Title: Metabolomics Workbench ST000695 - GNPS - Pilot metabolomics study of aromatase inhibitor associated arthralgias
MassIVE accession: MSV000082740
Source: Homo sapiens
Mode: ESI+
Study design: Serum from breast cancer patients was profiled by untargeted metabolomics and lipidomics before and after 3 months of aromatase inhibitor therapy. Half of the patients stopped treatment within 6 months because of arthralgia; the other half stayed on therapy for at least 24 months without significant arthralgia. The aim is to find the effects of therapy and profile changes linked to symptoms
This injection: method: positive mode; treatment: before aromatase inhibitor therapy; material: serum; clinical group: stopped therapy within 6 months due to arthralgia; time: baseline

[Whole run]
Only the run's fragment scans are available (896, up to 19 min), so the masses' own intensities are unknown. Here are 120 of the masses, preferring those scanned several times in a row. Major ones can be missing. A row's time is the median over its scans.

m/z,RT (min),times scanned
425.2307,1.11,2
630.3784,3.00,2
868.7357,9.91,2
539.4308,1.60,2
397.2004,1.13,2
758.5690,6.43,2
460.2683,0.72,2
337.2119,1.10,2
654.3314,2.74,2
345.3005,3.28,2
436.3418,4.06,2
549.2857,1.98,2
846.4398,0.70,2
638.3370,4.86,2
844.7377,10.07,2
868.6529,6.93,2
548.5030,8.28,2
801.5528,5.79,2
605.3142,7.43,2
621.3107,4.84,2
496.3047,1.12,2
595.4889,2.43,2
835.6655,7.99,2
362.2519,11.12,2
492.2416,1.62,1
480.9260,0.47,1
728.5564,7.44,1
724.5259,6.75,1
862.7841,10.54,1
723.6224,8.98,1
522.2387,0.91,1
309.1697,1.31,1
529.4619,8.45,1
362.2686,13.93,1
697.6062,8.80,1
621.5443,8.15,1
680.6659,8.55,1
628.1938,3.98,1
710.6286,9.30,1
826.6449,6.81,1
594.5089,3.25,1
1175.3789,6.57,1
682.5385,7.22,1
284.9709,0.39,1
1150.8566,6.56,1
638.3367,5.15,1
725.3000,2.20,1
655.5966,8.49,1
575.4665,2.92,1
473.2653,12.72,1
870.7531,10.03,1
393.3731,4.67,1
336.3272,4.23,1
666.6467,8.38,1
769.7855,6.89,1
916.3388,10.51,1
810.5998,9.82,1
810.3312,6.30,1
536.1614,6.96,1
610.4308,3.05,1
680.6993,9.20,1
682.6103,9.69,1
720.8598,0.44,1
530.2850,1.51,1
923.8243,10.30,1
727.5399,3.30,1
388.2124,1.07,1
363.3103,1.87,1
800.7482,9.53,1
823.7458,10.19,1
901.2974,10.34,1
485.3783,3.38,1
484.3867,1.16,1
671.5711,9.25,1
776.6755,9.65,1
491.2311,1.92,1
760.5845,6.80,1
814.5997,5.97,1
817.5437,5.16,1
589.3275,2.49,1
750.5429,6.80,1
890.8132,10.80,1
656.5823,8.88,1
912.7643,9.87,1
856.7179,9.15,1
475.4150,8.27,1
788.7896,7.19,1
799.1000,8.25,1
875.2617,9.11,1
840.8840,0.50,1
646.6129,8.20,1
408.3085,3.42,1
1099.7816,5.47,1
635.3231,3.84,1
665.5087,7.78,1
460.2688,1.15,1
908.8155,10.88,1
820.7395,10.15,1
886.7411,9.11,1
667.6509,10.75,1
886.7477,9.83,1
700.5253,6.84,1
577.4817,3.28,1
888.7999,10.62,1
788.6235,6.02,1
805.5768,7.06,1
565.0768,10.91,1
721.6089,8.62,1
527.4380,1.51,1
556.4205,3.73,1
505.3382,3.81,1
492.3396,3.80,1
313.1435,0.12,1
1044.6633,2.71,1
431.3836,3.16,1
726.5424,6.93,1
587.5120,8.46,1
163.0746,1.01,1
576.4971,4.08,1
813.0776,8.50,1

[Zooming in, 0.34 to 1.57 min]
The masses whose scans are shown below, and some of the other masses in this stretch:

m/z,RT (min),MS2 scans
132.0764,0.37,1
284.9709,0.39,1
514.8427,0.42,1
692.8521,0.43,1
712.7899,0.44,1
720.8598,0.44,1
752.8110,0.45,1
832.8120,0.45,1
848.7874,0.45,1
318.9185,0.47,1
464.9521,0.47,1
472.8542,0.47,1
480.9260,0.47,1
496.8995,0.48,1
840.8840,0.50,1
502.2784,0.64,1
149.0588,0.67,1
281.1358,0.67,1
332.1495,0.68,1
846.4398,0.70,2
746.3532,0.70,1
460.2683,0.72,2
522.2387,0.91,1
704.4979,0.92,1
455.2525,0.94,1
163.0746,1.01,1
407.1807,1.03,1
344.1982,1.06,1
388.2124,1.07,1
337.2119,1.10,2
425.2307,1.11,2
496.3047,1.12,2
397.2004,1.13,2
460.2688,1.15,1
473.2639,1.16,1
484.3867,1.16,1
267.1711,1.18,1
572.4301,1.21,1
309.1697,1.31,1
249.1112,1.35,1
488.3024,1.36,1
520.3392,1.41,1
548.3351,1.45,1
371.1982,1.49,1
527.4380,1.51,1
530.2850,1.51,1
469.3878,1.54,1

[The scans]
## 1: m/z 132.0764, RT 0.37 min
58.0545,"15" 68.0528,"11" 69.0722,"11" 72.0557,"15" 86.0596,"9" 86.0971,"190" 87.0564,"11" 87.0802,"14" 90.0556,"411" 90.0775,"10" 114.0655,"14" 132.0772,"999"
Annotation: [M+H]+ of C4H9N3O2: Creatine, CN(CC(=O)O)C(=N)N. Class: Carboxylic acids and derivatives.
Peaks: 90.0556: C3H8NO2+; 132.0772: C4H10N3O2+ precursor
Possible structures for C4H9N3O2 [M+H]+ (probability): Creatine, CN(CC(=O)O)C(=N)N 0.94; something else 0.06

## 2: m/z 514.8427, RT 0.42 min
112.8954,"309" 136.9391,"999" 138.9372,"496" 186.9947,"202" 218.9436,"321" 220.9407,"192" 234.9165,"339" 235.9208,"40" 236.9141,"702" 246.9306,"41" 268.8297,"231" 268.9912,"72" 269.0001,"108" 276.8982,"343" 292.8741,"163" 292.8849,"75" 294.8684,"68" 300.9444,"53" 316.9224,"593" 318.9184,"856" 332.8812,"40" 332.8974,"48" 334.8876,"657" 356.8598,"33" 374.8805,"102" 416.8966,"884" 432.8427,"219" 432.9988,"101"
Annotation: Likely inorganic or metal-containing ion.

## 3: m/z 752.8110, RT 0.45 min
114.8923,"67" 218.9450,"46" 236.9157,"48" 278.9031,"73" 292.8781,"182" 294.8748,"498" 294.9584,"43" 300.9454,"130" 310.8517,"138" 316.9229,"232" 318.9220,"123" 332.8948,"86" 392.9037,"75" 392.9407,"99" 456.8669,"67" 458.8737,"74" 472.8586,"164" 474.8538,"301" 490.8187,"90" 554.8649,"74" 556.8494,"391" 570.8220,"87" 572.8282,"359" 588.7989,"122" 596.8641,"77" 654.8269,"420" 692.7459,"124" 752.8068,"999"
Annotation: Formula candidates: C18H8BrCl2N2O22+, score 0.10.

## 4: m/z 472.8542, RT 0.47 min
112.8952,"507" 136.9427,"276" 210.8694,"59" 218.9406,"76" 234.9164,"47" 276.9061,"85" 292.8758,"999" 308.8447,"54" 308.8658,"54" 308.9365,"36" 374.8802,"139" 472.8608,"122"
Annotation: Likely inorganic or metal-containing ion.

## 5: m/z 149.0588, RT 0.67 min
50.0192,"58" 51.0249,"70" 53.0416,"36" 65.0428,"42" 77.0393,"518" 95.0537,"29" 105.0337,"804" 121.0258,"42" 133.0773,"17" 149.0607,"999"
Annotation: Composition C9H9O2+; not identified further.
Peaks: 77.0393: C6H5+; 105.0337: C7H5O+; 149.0607: C9H9O2+ precursor
Possible structures (probability): 2-Hydroxyethyl benzoate, O=C(OCCO)c1ccccc1 as [M+H-H2O]+ 0.39; 2-phenyl-1,3-dioxolan-2-ol, OC1(c2ccccc2)OCCO1 as [M+H-H2O]+ 0.06; Vinyl benzoate, C=COC(=O)c1ccccc1 as [M+H]+ 0.06; Cinnamic acid, O=C(O)C=Cc1ccccc1 as [M+H]+ 0.04; something else 0.45

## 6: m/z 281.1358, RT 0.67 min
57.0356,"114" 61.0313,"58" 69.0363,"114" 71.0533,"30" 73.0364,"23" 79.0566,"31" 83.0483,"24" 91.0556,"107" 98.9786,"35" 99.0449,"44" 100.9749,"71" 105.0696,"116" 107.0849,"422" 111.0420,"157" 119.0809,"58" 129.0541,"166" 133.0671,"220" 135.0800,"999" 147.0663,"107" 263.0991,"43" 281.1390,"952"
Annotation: Composition C15H21O5+; not identified further.
Peaks: 99.0449: C5H7O2+; 105.0696: C8H9+; 107.0849: C8H11+; 129.0541: C6H9O3+; 135.0800: C9H11O+; 147.0663: C6H11O4+; 281.1390: C15H21O5+ precursor

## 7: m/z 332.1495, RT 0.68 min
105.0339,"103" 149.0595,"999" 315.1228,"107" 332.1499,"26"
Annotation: [M+NH4]+ of C18H18O5, probably Diethylene glycol dibenzoate, O=C(OCCOCCOC(=O)c1ccccc1)c1ccccc1. Class: Benzene and substituted derivatives.
Peaks: 105.0339: C7H5O+ benzoyl; 149.0595: C9H9O2+ (*CCOC(=O)c1ccccc1); 315.1228: C18H19O5+; 332.1499: C18H22NO5+ precursor
Possible structures for C18H18O5 [M+NH4]+ (probability): Diethylene glycol dibenzoate, O=C(OCCOCCOC(=O)c1ccccc1)c1ccccc1 0.87; something else 0.13

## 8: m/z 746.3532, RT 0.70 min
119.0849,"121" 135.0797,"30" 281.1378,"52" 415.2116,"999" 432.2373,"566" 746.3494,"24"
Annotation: Formula candidates: C43H56NO6S2+, score 0.35.

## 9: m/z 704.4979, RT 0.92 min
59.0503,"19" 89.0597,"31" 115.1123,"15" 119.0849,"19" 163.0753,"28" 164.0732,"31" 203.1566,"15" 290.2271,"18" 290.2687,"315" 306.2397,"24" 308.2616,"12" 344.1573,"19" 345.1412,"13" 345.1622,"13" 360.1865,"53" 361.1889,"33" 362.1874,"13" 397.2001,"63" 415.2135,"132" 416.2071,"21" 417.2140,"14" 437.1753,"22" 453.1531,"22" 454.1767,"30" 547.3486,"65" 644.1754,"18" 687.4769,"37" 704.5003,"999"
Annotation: Low-mass fragments fit 89.0597 C4H9O2+, 59.0503 C3H7O+.

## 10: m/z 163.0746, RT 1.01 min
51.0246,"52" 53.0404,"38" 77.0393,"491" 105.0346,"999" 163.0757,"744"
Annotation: Composition C10H11O2+; not identified further.
Peaks: 77.0393: C6H5+; 105.0346: C7H5O+; 163.0757: C10H11O2+ precursor
Possible structures (probability): Allyl benzoate, C=CCOC(=O)c1ccccc1 as [M+H]+ 0.32; Benzoylacetone, CC(=O)CC(=O)c1ccccc1 as [M+H]+ 0.07; cyclopropyl benzoate, O=C(OC1CC1)c1ccccc1 as [M+H]+ 0.04; 3-hydroxypropyl benzoate, O=C(OCCCO)c1ccccc1 as [M+H-H2O]+ 0.03; 2-hydroxypropyl benzoate, CC(O)COC(=O)c1ccccc1 as [M+H-H2O]+ 0.03; something else 0.51

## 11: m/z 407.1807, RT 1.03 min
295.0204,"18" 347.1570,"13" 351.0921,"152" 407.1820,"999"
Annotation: Best ion formula, uncertain: C23H28NaO5+. Another ion of the same compound would help confirm this.

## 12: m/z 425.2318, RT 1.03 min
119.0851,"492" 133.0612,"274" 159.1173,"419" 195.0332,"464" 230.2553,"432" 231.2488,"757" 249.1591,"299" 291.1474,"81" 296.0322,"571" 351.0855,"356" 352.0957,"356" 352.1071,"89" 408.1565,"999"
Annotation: Low-mass fragments fit 159.1173 C12H15+, 119.0851 C9H11+.

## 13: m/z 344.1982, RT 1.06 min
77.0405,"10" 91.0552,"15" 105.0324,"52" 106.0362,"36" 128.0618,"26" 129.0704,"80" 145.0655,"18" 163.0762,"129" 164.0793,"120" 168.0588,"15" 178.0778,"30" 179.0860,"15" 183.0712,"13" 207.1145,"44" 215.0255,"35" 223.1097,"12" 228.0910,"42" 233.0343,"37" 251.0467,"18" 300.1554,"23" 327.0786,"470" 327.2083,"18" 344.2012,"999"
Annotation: Best ion formula, uncertain: C24H26NO+.

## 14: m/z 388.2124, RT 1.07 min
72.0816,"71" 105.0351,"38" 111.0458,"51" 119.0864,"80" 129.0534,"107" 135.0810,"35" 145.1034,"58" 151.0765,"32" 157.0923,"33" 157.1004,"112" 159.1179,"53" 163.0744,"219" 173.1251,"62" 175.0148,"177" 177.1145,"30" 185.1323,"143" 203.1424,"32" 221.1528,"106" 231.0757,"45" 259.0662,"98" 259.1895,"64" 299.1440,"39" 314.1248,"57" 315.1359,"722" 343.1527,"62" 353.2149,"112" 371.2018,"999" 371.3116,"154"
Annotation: Losses from the precursor: C8H13NO5 to 185.1323. Low-mass fragments fit 159.1179 C12H15+, 119.0864 C9H11+, 72.0816 C4H10N+.

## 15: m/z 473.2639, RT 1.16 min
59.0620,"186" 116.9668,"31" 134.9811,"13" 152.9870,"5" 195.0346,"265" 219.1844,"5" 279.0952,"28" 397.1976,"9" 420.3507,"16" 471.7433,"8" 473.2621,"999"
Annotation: Composition C22H43NaO7P+; not identified further. Another ion of the same compound would help confirm this.
Peaks: 134.9811: CH5NaO4P+; 279.0952: C9H21NaO6P+; 473.2621: C22H43NaO7P+ precursor

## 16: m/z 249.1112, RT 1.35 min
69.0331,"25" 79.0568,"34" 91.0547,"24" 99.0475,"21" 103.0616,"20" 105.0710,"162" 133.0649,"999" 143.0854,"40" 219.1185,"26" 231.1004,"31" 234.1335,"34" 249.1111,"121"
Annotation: Composition C14H17O4+; not identified further.
Peaks: 105.0710: C8H9+; 133.0649: C9H9O+; 249.1111: C14H17O4+ precursor

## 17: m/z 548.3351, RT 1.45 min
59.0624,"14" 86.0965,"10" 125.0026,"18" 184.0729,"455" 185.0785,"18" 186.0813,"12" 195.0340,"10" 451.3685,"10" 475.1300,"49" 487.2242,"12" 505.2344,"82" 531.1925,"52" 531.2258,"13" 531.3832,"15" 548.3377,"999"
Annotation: Best ion formula, uncertain: C27H51NO8P+.
Peaks: 184.0729: C5H15NO4P+; 548.3377: C27H51NO8P+ precursor

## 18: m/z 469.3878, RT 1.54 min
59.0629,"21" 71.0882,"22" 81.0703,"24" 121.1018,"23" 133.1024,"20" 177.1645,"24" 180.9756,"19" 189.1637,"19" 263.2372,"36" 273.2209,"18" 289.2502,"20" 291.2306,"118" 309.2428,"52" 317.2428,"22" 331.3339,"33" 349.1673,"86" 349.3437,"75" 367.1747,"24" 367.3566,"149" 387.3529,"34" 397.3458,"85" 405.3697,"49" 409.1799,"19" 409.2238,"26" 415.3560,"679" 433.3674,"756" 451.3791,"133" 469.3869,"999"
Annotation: Likely formula C28H52O5 ([M+H]+, ion C28H53O5+).
Peaks: 263.2372: C18H31O+; 309.2428: C19H33O3+; 367.3566: C24H47O2+; 397.3458: C28H45O+; 415.3560: C28H47O2+; 433.3674: C28H49O3+; 451.3791: C28H51O4+; 469.3869: C28H53O5+ precursor

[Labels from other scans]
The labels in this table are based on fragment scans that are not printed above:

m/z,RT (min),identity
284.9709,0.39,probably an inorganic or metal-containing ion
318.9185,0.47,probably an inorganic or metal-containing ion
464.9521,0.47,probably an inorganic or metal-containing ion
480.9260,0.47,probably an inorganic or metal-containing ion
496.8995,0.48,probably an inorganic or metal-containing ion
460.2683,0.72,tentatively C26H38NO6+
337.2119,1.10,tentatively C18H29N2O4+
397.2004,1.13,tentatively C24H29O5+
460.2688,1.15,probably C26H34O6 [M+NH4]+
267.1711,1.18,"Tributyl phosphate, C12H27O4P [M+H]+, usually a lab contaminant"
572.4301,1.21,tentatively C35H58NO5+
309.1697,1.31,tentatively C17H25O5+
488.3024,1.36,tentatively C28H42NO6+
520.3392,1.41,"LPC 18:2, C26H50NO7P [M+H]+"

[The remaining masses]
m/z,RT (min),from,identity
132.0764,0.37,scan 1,"Creatine, C4H9N3O2 [M+H]+"
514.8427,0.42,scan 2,probably an inorganic or metal-containing ion
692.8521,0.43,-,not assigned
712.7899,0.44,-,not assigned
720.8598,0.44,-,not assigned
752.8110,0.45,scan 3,not assigned
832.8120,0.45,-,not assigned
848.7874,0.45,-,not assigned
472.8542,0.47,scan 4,probably an inorganic or metal-containing ion
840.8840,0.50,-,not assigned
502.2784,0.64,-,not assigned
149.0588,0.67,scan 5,C9H9O2+
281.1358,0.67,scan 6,C15H21O5+
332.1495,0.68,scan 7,"likely Diethylene glycol dibenzoate, C18H18O5 [M+NH4]+, usually a lab contaminant"
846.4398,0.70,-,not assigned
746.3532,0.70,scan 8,not assigned
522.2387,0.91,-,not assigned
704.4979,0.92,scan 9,not assigned
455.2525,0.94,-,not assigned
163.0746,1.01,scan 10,C10H11O2+
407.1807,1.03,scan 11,tentatively C23H28NaO5+
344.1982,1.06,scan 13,tentatively C24H26NO+
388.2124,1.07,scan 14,not assigned
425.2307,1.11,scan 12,not assigned
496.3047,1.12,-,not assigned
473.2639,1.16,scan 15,probably C22H43NaO7P+
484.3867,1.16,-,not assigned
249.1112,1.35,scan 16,C14H17O4+
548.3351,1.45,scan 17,tentatively C27H51NO8P+
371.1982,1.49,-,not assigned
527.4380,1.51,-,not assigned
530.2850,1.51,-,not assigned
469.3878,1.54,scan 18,probably C28H52O5 [M+H]+